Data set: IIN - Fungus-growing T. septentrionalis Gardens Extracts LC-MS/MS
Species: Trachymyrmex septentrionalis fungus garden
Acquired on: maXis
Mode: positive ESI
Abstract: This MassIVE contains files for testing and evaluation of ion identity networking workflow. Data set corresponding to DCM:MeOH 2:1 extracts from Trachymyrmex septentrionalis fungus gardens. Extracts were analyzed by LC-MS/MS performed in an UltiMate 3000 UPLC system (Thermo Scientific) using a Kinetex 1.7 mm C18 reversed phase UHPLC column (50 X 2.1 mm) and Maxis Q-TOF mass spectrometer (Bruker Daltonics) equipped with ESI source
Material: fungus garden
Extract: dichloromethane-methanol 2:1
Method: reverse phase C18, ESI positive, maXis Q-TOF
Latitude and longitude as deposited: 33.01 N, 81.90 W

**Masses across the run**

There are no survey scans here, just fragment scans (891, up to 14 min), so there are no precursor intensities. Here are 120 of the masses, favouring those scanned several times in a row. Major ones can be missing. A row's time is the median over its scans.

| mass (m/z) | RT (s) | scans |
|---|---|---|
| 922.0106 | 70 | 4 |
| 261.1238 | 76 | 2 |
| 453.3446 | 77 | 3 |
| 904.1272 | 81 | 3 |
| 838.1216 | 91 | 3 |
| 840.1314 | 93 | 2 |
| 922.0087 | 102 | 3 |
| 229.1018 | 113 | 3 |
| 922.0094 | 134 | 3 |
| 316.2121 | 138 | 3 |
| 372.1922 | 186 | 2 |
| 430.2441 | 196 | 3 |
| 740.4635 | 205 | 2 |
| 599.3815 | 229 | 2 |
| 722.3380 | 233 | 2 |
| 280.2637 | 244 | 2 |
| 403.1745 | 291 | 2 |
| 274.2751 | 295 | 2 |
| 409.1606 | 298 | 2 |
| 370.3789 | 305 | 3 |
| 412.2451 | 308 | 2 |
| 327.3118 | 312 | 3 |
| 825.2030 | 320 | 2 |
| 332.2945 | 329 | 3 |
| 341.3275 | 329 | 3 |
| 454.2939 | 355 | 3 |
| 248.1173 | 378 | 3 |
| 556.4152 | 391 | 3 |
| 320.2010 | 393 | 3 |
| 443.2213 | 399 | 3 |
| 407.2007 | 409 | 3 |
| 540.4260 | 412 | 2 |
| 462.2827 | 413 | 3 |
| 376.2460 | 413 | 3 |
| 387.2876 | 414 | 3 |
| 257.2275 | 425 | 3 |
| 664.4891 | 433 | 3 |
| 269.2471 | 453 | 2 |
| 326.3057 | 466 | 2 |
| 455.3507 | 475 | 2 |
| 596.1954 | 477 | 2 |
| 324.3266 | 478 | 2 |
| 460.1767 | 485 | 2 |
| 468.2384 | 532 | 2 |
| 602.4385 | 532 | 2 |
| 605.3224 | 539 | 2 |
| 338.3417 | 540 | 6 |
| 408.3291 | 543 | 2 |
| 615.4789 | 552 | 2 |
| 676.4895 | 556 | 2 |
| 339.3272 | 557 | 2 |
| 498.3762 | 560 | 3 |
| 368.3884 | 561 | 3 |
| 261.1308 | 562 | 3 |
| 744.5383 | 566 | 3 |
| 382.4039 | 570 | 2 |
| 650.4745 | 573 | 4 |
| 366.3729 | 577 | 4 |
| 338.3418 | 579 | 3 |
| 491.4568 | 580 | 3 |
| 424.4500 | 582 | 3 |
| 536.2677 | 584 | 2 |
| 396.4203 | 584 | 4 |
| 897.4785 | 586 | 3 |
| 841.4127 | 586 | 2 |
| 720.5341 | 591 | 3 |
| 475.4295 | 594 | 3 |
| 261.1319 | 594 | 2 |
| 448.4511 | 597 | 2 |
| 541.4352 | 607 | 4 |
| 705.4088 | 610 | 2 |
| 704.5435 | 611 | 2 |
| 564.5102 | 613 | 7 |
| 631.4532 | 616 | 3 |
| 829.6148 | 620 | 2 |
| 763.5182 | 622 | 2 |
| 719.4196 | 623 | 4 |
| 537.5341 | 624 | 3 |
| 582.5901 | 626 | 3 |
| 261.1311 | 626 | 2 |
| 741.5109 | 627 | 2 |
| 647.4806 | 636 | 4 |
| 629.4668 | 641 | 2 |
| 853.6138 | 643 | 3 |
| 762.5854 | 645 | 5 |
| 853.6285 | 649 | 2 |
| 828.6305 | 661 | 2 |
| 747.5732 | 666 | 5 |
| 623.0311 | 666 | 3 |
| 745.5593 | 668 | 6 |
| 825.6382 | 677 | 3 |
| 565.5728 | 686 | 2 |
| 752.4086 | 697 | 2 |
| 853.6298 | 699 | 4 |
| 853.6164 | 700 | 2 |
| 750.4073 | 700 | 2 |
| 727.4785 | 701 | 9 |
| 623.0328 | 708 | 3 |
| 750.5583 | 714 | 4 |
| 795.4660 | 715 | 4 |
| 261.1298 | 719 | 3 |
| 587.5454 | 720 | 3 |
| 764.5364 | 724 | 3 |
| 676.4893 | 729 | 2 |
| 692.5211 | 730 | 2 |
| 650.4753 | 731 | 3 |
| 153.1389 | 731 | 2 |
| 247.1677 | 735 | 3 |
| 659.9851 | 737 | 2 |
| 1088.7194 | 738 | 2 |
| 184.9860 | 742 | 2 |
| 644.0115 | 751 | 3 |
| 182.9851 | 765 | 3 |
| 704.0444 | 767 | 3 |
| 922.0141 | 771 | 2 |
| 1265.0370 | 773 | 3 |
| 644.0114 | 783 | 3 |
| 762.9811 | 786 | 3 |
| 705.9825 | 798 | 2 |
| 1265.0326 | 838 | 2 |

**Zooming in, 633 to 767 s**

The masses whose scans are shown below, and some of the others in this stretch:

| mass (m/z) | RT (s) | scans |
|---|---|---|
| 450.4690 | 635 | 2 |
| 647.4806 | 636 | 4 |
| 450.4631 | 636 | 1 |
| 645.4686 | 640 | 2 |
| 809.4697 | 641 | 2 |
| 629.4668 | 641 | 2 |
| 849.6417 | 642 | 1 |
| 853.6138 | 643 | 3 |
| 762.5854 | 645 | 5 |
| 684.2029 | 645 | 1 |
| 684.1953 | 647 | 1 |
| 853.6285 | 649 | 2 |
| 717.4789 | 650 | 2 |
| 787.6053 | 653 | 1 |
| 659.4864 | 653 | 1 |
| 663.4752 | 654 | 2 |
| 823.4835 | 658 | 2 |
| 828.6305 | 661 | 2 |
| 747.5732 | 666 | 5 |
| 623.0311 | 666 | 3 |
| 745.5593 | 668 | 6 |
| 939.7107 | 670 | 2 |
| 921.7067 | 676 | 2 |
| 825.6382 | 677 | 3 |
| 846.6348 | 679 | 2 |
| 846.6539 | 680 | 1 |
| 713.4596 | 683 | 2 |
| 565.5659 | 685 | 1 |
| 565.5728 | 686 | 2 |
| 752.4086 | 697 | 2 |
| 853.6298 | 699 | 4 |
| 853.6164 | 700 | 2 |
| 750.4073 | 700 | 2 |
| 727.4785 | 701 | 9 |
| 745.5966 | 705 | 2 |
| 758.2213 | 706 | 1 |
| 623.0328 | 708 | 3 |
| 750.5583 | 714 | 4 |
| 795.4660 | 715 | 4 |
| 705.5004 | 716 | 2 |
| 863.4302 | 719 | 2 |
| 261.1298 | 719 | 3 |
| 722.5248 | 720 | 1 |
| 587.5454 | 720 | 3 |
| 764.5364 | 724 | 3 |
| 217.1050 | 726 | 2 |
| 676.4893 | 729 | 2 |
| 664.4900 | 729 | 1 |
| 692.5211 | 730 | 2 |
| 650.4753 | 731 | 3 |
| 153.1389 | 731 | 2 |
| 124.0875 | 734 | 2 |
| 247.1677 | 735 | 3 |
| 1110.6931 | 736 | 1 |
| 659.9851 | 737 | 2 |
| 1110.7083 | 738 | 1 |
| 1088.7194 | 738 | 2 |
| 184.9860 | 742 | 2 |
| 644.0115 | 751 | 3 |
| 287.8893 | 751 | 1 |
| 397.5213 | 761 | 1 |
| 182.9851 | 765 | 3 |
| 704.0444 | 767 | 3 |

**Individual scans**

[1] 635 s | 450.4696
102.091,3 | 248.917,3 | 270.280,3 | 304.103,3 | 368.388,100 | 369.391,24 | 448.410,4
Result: Ion formula probably C30H60NO+.
Annotated peaks: 368.388: C24H50NO+ (C6H10 lost)

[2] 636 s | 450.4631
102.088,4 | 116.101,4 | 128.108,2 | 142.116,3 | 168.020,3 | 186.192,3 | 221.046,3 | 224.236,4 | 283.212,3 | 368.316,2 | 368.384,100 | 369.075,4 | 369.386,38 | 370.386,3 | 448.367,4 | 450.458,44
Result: Ion formula probably C30H60NO+. A better scan would help confirm this. Much of the strong signal is not assigned to this ion.

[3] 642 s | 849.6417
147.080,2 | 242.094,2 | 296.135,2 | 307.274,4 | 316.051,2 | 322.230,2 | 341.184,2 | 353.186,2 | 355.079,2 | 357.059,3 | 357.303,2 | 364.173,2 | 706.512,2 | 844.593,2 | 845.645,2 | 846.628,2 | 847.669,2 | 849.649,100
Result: Ion formula probably C48H90NaO10+. This ion alone may not settle the call.

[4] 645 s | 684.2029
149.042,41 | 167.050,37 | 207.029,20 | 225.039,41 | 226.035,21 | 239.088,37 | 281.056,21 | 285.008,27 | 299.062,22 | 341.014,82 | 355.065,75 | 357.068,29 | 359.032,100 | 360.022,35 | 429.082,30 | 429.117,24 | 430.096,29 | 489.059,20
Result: Reads as siloxane background ion. A better scan would help confirm this.

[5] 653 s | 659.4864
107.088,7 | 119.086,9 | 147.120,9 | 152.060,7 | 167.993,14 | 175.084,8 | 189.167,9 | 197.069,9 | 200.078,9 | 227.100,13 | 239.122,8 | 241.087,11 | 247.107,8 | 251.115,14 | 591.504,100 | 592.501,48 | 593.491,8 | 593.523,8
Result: Low-mass fragments fit 119.086 C9H11+. No formula scored well. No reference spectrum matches.

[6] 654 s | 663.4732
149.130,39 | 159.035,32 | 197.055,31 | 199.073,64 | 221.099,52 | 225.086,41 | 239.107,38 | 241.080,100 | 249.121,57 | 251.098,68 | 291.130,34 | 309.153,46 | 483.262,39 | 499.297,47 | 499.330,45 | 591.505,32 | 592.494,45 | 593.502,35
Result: No formula scored well. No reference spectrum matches.

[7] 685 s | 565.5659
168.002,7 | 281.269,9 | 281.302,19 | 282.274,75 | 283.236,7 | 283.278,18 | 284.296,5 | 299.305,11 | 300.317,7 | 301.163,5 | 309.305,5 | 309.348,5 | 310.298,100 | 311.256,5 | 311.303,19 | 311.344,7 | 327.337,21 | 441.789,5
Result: Ion formula probably C36H73N2O2+.
Annotated peaks: 283.236: C16H31N2O2+; 284.296: C18H38NO+; 299.305: C18H39N2O+; 311.344: C20H43N2+; 327.337: C20H43N2O+

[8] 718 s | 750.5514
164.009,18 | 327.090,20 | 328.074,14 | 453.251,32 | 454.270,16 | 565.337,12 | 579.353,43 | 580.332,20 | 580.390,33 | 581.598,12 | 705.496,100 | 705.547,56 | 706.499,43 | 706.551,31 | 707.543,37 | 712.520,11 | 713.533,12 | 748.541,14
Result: Mass differences fit HNCO to 707.543, C2H7N to 705.496. No formula scored well. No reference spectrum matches.

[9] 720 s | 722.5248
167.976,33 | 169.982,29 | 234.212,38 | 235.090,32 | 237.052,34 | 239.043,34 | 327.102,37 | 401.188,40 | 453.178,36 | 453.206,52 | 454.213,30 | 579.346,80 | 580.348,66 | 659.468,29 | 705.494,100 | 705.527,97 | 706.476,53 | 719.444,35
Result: Ion formula probably C45H73NO4P+. This ion alone may not settle the call.

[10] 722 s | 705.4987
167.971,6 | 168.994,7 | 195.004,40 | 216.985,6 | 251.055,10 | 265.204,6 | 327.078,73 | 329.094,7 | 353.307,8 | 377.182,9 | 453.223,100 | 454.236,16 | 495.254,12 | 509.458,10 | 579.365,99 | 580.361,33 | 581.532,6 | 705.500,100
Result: Ion formula probably C45H70O4P+. A better scan would help confirm this.

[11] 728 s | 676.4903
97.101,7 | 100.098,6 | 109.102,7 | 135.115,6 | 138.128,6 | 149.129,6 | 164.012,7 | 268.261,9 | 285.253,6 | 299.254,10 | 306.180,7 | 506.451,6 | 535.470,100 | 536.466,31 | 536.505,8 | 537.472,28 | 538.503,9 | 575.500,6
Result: Lipid: PE 31:1 (C36H70NO8P, [M+H]+).
Annotated peaks: 97.101: C7H13+; 109.102: C8H13+; 138.128: C9H16N+; 268.261: C17H34NO+; 535.470: C34H63O4+; 536.466: C33H62NO4+; 536.505: C34H66NO3+

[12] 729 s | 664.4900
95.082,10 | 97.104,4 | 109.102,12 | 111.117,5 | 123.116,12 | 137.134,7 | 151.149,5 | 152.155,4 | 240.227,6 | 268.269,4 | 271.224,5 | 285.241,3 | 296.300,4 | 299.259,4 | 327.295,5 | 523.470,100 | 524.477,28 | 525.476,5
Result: [M+H]+ of PE 30:0, C35H70NO8P (rule-based lipid annotation).
Annotated peaks: 109.102: C8H13+; 111.117: C8H15+; 123.116: C9H15+; 151.149: C11H19+; 271.224: C16H31O3+; 523.470: C33H63O4+

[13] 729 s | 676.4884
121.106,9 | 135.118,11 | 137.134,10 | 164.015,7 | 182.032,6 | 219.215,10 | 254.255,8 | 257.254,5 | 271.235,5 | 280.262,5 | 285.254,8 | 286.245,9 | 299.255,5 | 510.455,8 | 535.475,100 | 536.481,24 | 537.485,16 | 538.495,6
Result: Fragments are those of a phosphatidylethanolamine. Mass fits PE 31:1, C36H70NO8P, as [M+H]+. Only the total of carbons and double bonds is known.
Annotated peaks: 280.262: C18H34NO+; 535.475: C34H63O4+; 537.485: C34H65O4+

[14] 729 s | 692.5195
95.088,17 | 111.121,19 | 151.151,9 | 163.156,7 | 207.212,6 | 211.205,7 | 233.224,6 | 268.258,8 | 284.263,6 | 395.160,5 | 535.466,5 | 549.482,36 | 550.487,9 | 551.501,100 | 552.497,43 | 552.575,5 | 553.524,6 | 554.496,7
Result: Level 3: PE 32:0 | C37H74NO8P | [M+H]+. Sum composition; the individual chains are not resolved.
Annotated peaks: 207.212: C15H27+; 211.205: C14H27O+; 551.501: C35H67O4+; 552.497: C34H66NO4+; 552.575: C36H74NO2+

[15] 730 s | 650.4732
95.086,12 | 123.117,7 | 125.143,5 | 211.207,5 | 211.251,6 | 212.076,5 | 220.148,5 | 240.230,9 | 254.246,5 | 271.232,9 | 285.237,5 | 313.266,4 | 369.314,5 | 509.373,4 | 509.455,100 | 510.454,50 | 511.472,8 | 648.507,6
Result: Fragments are those of a phosphatidylethanolamine. Mass fits PE 29:0, C34H68NO8P, as [M+H]+. Sum composition; the individual chains are not resolved.
Annotated peaks: 95.086: C7H11+; 123.117: C9H15+; 240.230: C15H30NO+; 254.246: C16H32NO+; 509.455: C32H61O4+; 510.454: C31H60NO4+; 511.472: C32H63O4+

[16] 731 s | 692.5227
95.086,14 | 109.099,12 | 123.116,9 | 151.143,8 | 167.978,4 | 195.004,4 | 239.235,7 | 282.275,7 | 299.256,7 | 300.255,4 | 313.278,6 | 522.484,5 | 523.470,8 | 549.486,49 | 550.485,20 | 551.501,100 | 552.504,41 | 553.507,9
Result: PE 32:0, C37H74NO8P, [M+H]+; phosphatidylethanolamine by its class-specific fragments. Only the total of carbons and double bonds is known.
Annotated peaks: 95.086: C7H11+; 123.116: C9H15+; 239.235: C16H31O+; 299.256: C18H35O3+; 300.255: C17H34NO3+; 522.484: C33H64NO3+; 523.470: C33H63O4+; 549.486: C35H65O4+; 550.485: C34H64NO4+; 551.501: C35H67O4+

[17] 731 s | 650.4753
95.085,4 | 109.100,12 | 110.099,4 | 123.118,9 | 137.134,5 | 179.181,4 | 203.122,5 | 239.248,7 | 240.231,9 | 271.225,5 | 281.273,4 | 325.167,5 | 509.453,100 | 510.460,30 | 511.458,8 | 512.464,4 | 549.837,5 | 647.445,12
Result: [M+H]+ of PE 29:0, C34H68NO8P (rule-based lipid annotation). Sum composition; the individual chains are not resolved.
Annotated peaks: 137.134: C10H17+; 240.231: C15H30NO+; 271.225: C16H31O3+; 509.453: C32H61O4+

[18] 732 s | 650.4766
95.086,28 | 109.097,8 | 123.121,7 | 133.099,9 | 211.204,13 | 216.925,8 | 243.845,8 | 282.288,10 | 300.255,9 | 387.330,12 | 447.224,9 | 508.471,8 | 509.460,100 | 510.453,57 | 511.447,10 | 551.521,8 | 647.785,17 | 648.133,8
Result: Fragments are those of a phosphatidylethanolamine. Mass fits PE 29:0, C34H68NO8P, as [M+H]+. Sum composition; the individual chains are not resolved.
Annotated peaks: 95.086: C7H11+; 211.204: C14H27O+; 300.255: C17H34NO3+; 508.471: C32H62NO3+; 509.460: C32H61O4+; 510.453: C31H60NO4+

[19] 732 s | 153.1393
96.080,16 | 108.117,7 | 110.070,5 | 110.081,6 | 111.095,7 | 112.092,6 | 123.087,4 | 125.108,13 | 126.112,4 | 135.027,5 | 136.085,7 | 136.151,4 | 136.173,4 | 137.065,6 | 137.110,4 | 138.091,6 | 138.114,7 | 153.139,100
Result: The ion is C9H17N2+.

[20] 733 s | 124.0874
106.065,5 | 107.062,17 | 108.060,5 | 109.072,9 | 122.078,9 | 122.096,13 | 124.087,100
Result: Ion formula probably C6H10N3+. A better scan would help confirm this.

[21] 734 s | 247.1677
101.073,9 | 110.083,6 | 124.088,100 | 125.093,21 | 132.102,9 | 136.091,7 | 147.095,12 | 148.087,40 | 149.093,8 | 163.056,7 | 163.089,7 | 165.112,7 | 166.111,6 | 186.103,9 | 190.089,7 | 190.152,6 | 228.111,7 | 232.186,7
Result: The ion is C12H19N6+. A better scan would help confirm this.
Annotated peaks: 124.088: C6H10N3+; 148.087: C8H10N3+ (C4H9N3 lost); 165.112: C8H13N4+ (C4H6N2 lost); 186.103: C11H12N3+ (CH7N3 lost)

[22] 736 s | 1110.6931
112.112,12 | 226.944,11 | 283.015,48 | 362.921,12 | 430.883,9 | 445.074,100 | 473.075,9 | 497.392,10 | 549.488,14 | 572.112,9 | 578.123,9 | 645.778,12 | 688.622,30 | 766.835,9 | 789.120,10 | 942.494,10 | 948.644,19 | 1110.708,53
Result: Ion formula probably C54H106NNaO18P+. This ion alone may not settle the call.
Annotated peaks: 112.112: C7H14N+

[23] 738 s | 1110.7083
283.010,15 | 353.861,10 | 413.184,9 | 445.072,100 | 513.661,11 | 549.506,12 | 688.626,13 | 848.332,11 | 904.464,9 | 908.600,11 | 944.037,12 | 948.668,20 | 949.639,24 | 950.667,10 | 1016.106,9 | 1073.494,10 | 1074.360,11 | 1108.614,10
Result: Ion formula probably C54H106NNaO18P+. This ion alone may not settle the call.
Annotated peaks: 283.010: C11H7O9+

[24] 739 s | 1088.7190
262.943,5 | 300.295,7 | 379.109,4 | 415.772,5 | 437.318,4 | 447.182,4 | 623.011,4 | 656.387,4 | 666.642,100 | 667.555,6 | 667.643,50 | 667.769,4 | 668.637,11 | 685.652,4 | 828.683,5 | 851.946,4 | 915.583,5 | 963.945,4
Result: Likely formula C54H106NO18P ([M+H]+, ion C54H107NO18P+).
Annotated peaks: 656.387: C30H58NO14+; 666.642: C42H84NO4+; 667.555: C40H75O7+; 685.652: C46H85O3+; 828.683: C48H95NO7P+
Chance of each structure for C54H106NO18P [M+H]+: MIPC t18:0/24:0, CCCCCCCCCCCCCCCCCCCCCCC(O)C(=O)NC(COP(=O)(O)OC1C(O)C(O)C(O)C(O)C1OC1OC(CO)C(O)C(O)C1O)C(O)C(O)CCCCCCCCCCCCCC 21%; MIPC t20:0/22:0, CCCCCCCCCCCCCCCCCCCCC(O)C(=O)NC(COP(=O)(O)OC1C(O)C(O)C(O)C(O)C1OC1OC(CO)C(O)C(O)C1O)C(O)C(O)CCCCCCCCCCCCCCCC 14%; none of these 65%

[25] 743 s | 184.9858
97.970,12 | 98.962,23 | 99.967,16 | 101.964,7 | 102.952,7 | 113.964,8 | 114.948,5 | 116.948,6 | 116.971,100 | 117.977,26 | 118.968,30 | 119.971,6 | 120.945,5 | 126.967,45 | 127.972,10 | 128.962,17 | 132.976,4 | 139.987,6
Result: Reads as inorganic or metal-containing ion.

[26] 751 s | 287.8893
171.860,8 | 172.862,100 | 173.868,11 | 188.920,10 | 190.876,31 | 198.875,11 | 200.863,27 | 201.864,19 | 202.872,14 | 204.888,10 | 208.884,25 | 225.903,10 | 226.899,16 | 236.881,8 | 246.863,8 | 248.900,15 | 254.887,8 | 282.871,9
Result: Ion formula probably C4H5Cl2KNO5S+.
Annotated peaks: 172.862: Cl2KO2S+; 202.872: CH2Cl2KO3S+ (C3H3NO2 lost); 246.863: C2H2Cl2KO5S+ (C2H3N lost)

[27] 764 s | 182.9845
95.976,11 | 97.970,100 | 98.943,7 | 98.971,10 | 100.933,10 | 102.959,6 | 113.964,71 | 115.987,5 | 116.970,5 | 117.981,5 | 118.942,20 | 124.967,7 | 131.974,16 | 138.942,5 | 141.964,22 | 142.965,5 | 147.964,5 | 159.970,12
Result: Reads as inorganic or metal-containing ion.

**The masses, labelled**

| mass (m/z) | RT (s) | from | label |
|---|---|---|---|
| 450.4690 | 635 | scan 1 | tentatively C30H60NO+ |
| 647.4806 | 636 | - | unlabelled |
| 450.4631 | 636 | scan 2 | tentatively C30H60NO+ (the spectrum may be mixed) |
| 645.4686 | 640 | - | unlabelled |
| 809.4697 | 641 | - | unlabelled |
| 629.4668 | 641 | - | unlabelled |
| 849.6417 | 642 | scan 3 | tentatively C48H90NaO10+ |
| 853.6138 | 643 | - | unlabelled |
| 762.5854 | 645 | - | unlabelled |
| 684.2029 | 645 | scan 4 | probably a siloxane background ion |
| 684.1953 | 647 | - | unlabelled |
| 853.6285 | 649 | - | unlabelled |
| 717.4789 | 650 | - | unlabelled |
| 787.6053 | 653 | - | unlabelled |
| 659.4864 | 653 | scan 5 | unlabelled |
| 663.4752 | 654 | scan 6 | unlabelled |
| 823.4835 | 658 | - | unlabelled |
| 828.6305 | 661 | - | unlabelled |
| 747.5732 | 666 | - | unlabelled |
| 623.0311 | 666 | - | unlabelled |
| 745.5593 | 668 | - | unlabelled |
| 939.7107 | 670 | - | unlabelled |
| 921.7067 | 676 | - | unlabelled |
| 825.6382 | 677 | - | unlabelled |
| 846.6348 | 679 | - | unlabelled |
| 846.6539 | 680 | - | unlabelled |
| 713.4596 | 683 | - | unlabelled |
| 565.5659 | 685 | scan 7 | tentatively C36H73N2O2+ |
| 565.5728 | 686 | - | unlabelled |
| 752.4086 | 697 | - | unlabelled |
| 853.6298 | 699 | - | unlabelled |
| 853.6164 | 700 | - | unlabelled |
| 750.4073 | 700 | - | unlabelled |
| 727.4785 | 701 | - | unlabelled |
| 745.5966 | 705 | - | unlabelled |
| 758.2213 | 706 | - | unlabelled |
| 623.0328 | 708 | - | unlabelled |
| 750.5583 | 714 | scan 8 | unlabelled |
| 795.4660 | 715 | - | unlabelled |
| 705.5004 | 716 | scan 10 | tentatively C45H70O4P+ |
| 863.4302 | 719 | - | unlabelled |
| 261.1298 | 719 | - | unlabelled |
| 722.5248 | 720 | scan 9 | tentatively C45H73NO4P+ |
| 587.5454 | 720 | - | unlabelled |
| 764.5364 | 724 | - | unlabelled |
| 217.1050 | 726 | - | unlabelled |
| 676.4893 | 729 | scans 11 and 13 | PE 31:1, C36H70NO8P [M+H]+ |
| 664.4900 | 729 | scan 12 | PE 30:0, C35H70NO8P [M+H]+ |
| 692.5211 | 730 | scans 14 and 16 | PE 32:0, C37H74NO8P [M+H]+ |
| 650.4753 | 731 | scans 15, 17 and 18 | PE 29:0, C34H68NO8P [M+H]+ |
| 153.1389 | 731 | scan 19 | probably C9H17N2+ |
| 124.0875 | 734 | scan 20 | tentatively C6H10N3+ |
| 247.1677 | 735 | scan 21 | probably C12H19N6+ |
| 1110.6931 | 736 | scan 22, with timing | probably [M+Na]+ of the molecule that gives 1088.7194 (C54H106NO18P) |
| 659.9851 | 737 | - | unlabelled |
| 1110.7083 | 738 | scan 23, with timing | probably [M+Na]+ of the molecule that gives 1088.7194 (C54H106NO18P) |
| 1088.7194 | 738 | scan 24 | probably C54H106NO18P [M+H]+ |
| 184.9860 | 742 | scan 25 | probably an inorganic or metal-containing ion |
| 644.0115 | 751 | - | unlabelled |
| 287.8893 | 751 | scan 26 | tentatively C4H5Cl2KNO5S+ |
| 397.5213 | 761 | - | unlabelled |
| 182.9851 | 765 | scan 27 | probably an inorganic or metal-containing ion |
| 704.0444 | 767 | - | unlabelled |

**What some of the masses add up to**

- At 738 s, 3 masses probably come from one molecule, C54H106NO18P: 1088.7194 [M+H]+, 1110.6931 [M+Na]+ and 1110.7083 [M+Na]+.